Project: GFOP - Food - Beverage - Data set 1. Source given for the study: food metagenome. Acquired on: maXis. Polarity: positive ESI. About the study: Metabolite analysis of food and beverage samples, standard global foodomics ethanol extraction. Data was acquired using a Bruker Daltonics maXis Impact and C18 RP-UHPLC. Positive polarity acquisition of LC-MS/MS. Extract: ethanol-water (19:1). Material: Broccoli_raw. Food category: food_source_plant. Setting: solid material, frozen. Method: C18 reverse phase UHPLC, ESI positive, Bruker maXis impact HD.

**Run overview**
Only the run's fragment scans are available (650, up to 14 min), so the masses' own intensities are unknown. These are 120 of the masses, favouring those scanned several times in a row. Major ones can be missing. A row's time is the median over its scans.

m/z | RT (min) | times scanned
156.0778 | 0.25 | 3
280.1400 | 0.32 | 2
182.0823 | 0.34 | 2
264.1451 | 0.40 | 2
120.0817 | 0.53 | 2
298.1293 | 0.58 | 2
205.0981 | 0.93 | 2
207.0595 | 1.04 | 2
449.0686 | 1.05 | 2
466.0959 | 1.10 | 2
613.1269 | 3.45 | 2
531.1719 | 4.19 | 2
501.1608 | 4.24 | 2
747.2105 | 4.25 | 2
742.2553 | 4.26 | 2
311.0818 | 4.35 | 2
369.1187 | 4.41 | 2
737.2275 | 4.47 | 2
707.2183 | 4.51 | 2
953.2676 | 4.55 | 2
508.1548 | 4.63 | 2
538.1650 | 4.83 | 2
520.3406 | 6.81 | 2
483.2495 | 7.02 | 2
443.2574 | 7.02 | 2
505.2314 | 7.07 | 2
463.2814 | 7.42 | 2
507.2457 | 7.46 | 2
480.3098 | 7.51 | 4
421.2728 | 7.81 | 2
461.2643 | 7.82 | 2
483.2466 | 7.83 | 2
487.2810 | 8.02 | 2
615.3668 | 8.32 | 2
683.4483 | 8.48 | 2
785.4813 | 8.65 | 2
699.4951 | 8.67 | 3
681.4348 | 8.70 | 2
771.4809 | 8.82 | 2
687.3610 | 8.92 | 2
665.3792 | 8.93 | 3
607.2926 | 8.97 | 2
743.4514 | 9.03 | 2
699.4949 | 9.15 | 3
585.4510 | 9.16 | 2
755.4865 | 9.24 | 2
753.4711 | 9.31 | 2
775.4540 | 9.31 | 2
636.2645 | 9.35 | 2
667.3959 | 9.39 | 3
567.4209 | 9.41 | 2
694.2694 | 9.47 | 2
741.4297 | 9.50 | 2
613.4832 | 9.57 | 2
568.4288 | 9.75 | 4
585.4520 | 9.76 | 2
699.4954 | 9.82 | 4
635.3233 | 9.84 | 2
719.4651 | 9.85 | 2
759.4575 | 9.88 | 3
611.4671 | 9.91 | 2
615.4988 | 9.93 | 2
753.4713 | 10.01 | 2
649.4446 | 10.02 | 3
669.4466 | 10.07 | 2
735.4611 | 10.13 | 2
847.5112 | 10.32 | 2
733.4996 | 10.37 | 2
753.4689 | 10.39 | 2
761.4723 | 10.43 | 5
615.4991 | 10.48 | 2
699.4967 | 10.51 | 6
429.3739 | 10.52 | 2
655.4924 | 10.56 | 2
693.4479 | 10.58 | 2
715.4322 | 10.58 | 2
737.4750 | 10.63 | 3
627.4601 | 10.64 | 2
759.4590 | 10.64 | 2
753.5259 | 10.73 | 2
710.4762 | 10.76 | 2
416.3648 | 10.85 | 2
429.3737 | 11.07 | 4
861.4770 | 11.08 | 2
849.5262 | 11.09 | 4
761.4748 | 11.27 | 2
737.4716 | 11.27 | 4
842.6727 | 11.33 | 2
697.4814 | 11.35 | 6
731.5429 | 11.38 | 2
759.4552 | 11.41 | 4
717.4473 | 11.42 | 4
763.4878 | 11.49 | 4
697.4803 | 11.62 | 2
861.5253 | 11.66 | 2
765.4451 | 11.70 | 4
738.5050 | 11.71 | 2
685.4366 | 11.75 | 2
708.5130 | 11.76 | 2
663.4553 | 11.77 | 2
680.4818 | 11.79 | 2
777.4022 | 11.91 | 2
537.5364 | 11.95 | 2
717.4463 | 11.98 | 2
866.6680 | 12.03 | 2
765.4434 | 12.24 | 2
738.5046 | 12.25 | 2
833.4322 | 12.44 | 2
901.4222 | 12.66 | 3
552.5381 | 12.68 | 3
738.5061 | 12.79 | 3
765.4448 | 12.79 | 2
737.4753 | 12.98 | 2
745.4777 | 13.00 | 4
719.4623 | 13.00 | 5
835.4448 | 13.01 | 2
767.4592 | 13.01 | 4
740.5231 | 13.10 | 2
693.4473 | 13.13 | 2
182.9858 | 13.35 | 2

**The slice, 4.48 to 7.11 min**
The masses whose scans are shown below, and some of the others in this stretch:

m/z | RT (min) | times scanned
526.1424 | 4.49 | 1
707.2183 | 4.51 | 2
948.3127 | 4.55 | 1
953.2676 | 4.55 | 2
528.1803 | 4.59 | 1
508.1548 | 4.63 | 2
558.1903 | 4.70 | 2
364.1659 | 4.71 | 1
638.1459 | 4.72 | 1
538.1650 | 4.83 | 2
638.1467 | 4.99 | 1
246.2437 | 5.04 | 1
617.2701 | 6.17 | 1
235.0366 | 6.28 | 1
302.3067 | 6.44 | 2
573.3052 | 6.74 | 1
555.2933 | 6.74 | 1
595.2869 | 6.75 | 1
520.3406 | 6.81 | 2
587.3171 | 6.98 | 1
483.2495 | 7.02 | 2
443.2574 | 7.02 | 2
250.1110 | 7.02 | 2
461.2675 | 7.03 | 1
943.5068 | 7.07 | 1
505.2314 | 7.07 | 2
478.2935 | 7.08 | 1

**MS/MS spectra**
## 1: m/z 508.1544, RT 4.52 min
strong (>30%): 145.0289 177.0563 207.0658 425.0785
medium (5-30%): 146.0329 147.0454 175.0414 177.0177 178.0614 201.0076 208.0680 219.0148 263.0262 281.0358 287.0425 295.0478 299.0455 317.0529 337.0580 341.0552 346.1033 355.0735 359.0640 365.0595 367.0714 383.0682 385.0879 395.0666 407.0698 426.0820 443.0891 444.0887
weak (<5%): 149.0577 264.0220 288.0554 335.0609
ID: Neutral losses: C6H10O5 to 346.1033.

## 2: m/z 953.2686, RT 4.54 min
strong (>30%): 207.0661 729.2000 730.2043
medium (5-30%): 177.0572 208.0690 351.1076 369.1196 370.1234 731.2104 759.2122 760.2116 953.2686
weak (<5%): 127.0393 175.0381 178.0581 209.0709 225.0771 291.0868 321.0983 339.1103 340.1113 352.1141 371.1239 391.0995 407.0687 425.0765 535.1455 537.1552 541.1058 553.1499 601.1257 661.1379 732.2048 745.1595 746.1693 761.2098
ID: Likely formula C44H50O22 ([M+Na]+, ion C44H50NaO22+). (p = 0.95). Class: Cinnamic acids and derivatives.
Structure candidates for C44H50O22 [M+Na]+, most likely first:
- 2-Feruloyl-1,2'-disinapoylgentiobiose, COc1cc(C=CC(=O)OC2C(OC(=O)C=Cc3cc(OC)c(O)c(OC)c3)OC(COC3OC(CO)C(O)C(O)C3OC(=O)C=Cc3cc(OC)c(O)c(OC)c3)C(O)C2O)ccc1O: 0.21
- COc1cc(C=CC(=O)OC2C(OC(=O)C=Cc3cc(OC)c(O)c(OC)c3)OC(COC3OC(COC(=O)C=Cc4cc(OC)c(O)c(OC)c4)C(O)C(O)C3O)C(O)C2O)ccc1O (in silico): 0.05
- COc1cc(C=CC(=O)OC2C(OCC3OC(OC(=O)C=Cc4cc(OC)c(O)c(OC)c4)C(OC(=O)C=Cc4cc(OC)c(O)c(OC)c4)C(O)C3O)OC(CO)C(O)C2O)ccc1O (in silico): 0.04
- not listed: 0.70
Peak assignments:
- 953.2686 C44H50NaO22+ (precursor)
- 207.0661 C11H11O4+
- 177.0572 C10H9O3+

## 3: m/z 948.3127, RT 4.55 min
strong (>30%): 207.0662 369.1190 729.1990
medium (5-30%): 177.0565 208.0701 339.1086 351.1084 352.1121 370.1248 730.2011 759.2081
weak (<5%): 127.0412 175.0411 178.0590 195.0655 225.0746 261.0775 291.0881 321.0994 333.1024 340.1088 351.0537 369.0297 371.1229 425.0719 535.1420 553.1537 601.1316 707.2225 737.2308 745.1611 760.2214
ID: Appears at about the same time as scan 2, and together they fit one molecule, C44H50O22, as [M+Na]+ there and [M+NH4]+ here. So this ion is probably C44H54NO22+.
Peak assignments:
- 759.2081 C32H39O21+ (C12H15NO lost)
- 369.1190 C17H21O9+
- 351.1084 C17H19O8+
- 339.1086 C16H19O8+
- 207.0662 C11H11O4+
- 177.0565 C10H9O3+
- 127.0412 C6H7O3+

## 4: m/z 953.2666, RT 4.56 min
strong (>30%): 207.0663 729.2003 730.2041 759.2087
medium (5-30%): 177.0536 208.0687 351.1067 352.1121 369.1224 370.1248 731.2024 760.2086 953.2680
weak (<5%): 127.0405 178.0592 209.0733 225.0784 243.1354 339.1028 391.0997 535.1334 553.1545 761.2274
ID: Likely formula C44H50O22 ([M+Na]+, ion C44H50NaO22+). (p = 0.95). Class: Cinnamic acids and derivatives.
Structure candidates for C44H50O22 [M+Na]+, most likely first:
- 2-Feruloyl-1,2'-disinapoylgentiobiose, COc1cc(C=CC(=O)OC2C(OC(=O)C=Cc3cc(OC)c(O)c(OC)c3)OC(COC3OC(CO)C(O)C(O)C3OC(=O)C=Cc3cc(OC)c(O)c(OC)c3)C(O)C2O)ccc1O: 0.21
- COc1cc(C=CC(=O)OC2C(OC(=O)C=Cc3cc(OC)c(O)c(OC)c3)OC(COC3OC(COC(=O)C=Cc4cc(OC)c(O)c(OC)c4)C(O)C(O)C3O)C(O)C2O)ccc1O (in silico): 0.05
- COc1cc(C=CC(=O)OC2C(OCC3OC(OC(=O)C=Cc4cc(OC)c(O)c(OC)c4)C(OC(=O)C=Cc4cc(OC)c(O)c(OC)c4)C(O)C3O)OC(CO)C(O)C2O)ccc1O (in silico): 0.04
- not listed: 0.70
Peak assignments:
- 953.2680 C44H50NaO22+ (precursor)
- 369.1224 C17H21O9+
- 207.0663 C11H11O4+
- 177.0536 C8H10NaO3+

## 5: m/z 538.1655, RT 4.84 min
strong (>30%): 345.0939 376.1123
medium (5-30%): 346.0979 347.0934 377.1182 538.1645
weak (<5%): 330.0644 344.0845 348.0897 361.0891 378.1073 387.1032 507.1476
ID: Neutral losses: C6H10O5 to 376.1123. Tentative formulas, best first: C35H24NO5+, score 0.13.

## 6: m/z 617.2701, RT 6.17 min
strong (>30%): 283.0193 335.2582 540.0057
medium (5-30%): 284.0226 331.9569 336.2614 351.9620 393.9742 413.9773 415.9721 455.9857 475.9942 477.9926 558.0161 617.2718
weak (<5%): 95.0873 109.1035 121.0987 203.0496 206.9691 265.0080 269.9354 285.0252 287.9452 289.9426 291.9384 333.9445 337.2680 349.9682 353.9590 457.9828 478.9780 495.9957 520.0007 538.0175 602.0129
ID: Likely formula C27H47O12P ([M+Na]+, ion C27H47NaO12P+). Some main peaks are unassigned, so the spectrum may be mixed.

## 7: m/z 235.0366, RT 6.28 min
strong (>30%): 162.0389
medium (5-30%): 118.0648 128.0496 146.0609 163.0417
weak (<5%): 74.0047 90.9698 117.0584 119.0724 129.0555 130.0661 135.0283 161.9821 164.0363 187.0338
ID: Likely formula C11H10N2S2 ([M+H]+, ion C11H11N2S2+). (p = 0.83).
Structure candidates for C11H10N2S2 [M+H]+, most likely first:
- Cyclobrassinin, CSC1=NCc2c([nH]c3ccccc23)S1: 0.45
- 2-methylsulfanyl-4,5-dihydro-[1,3]thiazino[5,6-b]indole, CSC1=NCc2[nH]c3ccccc3c2S1: 0.12
- CSC1=NCc2c[nH]c3cccc(c23)S1: 0.04
- not listed: 0.39
Peak assignments:
- 162.0389 C9H8NS+ (C2H3NS lost)
- 128.0496 C9H6N+ (C2H5NS2 lost)
- 118.0648 C8H8N+ (C3H3NS2 lost)

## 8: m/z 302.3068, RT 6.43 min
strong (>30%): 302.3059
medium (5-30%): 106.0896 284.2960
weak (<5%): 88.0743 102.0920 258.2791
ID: The ion is C18H40NO2+. (p = 1.00).
Peak assignments:
- 302.3059 C18H40NO2+ (precursor)
- 284.2960 C18H38NO+ (H2O lost)
- 258.2791 C16H36NO+ (C2H4O lost)

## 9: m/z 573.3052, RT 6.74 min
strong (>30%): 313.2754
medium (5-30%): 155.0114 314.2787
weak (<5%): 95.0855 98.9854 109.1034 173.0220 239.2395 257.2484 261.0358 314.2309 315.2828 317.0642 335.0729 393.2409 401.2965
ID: Likely the lipid LPI 16:0 (C25H49O12P, [M+H]+). (p = 0.90).
Peak assignments:
- 313.2754 C19H37O3+
- 155.0114 C3H8O5P+

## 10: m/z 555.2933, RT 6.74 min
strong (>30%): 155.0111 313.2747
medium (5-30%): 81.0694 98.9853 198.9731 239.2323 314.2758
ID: Likely the lipid LPI 16:0 (C25H49O12P, [M+H-H2O]+). (p = 0.73).
Peak assignments:
- 313.2747 C19H37O3+
- 155.0111 C3H8O5P+
- 98.9853 H4O4P+
- 81.0694 C6H9+

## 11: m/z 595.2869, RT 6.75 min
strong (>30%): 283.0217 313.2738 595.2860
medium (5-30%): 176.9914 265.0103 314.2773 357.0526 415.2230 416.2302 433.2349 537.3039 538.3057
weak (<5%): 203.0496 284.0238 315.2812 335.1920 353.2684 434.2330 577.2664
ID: Elutes with scan 9, and the two masses fit one molecule, C25H49O12P, as [M+H]+ there and [M+Na]+ here. A weak lead: LPI 16:0, C25H49O12P, [M+Na]+. (p = 0.68).
Peak assignments:
- 595.2860 C25H49NaO12P+ (precursor)
- 433.2349 C19H39NaO7P+ (C6H10O5 lost)
- 415.2230 C19H37NaO6P+ (C6H12O6 lost)
- 313.2738 C19H37O3+

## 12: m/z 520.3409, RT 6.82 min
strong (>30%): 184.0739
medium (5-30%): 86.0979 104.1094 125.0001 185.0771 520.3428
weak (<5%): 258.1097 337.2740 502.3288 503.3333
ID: C26H50NO7P, seen as [M+H]+: LPC 18:2. Belongs to lysophosphatidylcholine.
Peak assignments:
- 520.3428 C26H51NO7P+ (precursor)
- 502.3288 C26H49NO6P+ (H2O lost)
- 184.0739 C5H15NO4P+
- 125.0001 C2H6O4P+
- 86.0979 C5H12N+

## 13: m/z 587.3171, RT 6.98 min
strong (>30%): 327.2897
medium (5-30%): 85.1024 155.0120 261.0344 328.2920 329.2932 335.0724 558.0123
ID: A weak lead: LPI 17:0, C26H51O12P, [M+H]+. (p = 0.59).
Peak assignments:
- 335.0724 C9H20O11P+
- 327.2897 C20H39O3+
- 85.1024 C6H13+

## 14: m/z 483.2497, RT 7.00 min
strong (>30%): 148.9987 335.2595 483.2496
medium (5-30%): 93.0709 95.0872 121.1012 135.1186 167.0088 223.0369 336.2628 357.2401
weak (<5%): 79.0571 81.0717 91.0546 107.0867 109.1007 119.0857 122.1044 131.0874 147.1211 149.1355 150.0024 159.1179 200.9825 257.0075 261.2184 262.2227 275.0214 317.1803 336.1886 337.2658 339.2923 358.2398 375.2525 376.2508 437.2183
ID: Likely formula C23H41O7P ([M+Na]+, ion C23H41NaO7P+). (p = 0.98). Class: Glycerophospholipids.
Structure candidates for C23H41O7P [M+Na]+, most likely first:
- CCC=CCC=CCC=CCCCCCCCC(=O)OCC(O)COP(=O)(O)OCC: 0.43
- CCC=CCC=CCC=CCCCCCCCC(=O)OC(CO)COP(=O)(O)OCC (in silico): 0.03
- not listed: 0.54
Peak assignments:
- 483.2496 C23H41NaO7P+ (precursor)
- 167.0088 C2H9NaO5P+
- 148.9987 C2H7NaO4P+
- 135.1186 C10H15+
- 121.1012 C9H13+
- 95.0872 C7H11+
- 93.0709 C7H9+

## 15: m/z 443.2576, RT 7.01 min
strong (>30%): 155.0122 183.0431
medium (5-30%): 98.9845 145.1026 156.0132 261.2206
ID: The ion is C23H40O6P+. This ion alone may not settle the call. (p = 0.94).
Peak assignments:
- 261.2206 C18H29O+ (C5H11O5P lost)
- 183.0431 C5H12O5P+
- 145.1026 C11H13+
- 98.9845 H4O4P+

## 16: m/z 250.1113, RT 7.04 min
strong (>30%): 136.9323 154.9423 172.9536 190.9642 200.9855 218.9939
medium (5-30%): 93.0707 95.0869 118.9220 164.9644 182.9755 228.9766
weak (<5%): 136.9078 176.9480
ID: Small ions: 95.0869 C7H11+, 93.0707 C7H9+.

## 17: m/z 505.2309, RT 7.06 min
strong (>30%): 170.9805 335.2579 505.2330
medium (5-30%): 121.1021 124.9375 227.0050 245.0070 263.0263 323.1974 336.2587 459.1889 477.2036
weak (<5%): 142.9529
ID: Comes out with scan 14, and together they fit one molecule, C23H41O7P, as [M+Na]+ there and [M+2Na-H]+ here. Going by this scan only: Neutral losses: C2H6O to 459.1889. Small ions: 121.1021 C9H13+.

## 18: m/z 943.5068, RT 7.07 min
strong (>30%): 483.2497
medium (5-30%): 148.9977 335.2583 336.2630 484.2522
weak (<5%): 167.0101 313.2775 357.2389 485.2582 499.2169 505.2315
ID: Appears at about the same time as scan 14, and together they fit one molecule, C23H41O7P, as [M+Na]+ there and [2M+Na]+ here. Tentatively CCC=CCC=CCC=CCCCCCCCC(=O)OCC(O)COP(=O)(O)OCC or a related isomer (C23H41O7P, [2M+Na]+). (p = 0.52). Class: Glycerophospholipids. This ion alone may not settle the call.
Peak assignments:
- 148.9977 C2H7NaO4P+

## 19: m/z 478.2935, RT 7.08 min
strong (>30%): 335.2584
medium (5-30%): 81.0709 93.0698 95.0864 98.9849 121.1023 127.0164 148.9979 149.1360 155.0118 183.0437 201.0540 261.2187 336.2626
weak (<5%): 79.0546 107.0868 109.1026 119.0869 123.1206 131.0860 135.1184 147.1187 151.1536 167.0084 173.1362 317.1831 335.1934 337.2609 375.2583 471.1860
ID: Comes out with scan 18, and the two masses fit one molecule, C23H41O7P, as [2M+Na]+ there and [M+NH4]+ here. Tentatively CCC=CCC=CCC=CCCCCCCCC(=O)OCC(O)COP(=O)(O)OCC or a related isomer (C23H41O7P, [M+NH4]+). (p = 0.56).
Peak assignments:
- 335.2584 C21H35O3+
- 155.0118 C3H8O5P+
- 147.1187 C11H15+
- 127.0164 C2H8O4P+
- 121.1023 C9H13+
- 107.0868 C8H11+
- 98.9849 H4O4P+
- 95.0864 C7H11+
- 93.0698 C7H9+
- 81.0709 C6H9+

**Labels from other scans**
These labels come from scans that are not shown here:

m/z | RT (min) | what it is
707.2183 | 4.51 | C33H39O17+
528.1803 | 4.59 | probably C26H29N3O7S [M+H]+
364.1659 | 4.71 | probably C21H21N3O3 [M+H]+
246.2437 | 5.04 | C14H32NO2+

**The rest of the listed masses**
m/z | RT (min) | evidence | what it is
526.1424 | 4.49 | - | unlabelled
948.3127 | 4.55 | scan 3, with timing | probably [M+NH4]+ of the molecule that gives 953.2676 (C44H50O22)
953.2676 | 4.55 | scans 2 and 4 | probably C44H50O22 [M+Na]+
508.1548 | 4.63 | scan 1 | unlabelled
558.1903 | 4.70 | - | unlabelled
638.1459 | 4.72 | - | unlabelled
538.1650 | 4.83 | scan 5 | unlabelled
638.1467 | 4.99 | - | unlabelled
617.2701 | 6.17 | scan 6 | probably C27H47O12P [M+Na]+ (the spectrum may be mixed)
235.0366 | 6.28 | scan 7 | probably C11H10N2S2 [M+H]+
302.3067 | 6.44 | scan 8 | C18H40NO2+
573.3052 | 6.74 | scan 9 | likely LPI 16:0, C25H49O12P [M+H]+
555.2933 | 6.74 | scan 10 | likely LPI 16:0, C25H49O12P [M+H-H2O]+
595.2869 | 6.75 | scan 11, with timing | probably [M+Na]+ of the molecule that gives 573.3052 (likely LPI 16:0)
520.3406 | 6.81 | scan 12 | putatively LPC 18:2, C26H50NO7P [M+H]+
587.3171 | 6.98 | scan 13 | tentatively LPI 17:0, C26H51O12P [M+H]+
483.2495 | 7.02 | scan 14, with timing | probably [M+Na]+ of the molecule that gives 478.2935 (tentatively CCC=CCC=CCC=CCCCCCCCC(=O)OCC(O)COP(=O)(O)OCC or an isomer)
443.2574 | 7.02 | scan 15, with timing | probably [M+H-H2O]+ of the molecule that gives 478.2935 (tentatively CCC=CCC=CCC=CCCCCCCCC(=O)OCC(O)COP(=O)(O)OCC or an isomer)
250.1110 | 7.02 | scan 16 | unlabelled
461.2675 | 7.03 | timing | probably [M+H]+ of the molecule that gives 478.2935 (tentatively CCC=CCC=CCC=CCCCCCCCC(=O)OCC(O)COP(=O)(O)OCC or an isomer)
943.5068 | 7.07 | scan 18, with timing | probably [2M+Na]+ of the molecule that gives 478.2935 (tentatively CCC=CCC=CCC=CCCCCCCCC(=O)OCC(O)COP(=O)(O)OCC or an isomer)
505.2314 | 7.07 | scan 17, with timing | probably [M+2Na-H]+ of the molecule that gives 478.2935 (tentatively CCC=CCC=CCC=CCCCCCCCC(=O)OCC(O)COP(=O)(O)OCC or an isomer)
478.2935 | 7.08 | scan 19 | tentatively CCC=CCC=CCC=CCCCCCCCC(=O)OCC(O)COP(=O)(O)OCC or an isomer, C23H41O7P [M+NH4]+

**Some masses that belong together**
- At 4.55 min, 2 masses probably come from one molecule, C44H50O22: 953.2676 [M+Na]+ and 948.3127 [M+NH4]+.
- At 6.74 min, 2 masses probably come from one molecule, likely LPI 16:0 (C25H49O12P): 573.3052 [M+H]+ and 595.2869 [M+Na]+.
- At 7.08 min, 6 masses probably come from one molecule, tentatively CCC=CCC=CCC=CCCCCCCCC(=O)OCC(O)COP(=O)(O)OCC or an isomer (C23H41O7P): 478.2935 [M+NH4]+, 461.2675 [M+H]+, 483.2495 [M+Na]+, 443.2574 [M+H-H2O]+, 505.2314 [M+2Na-H]+ and 943.5068 [2M+Na]+.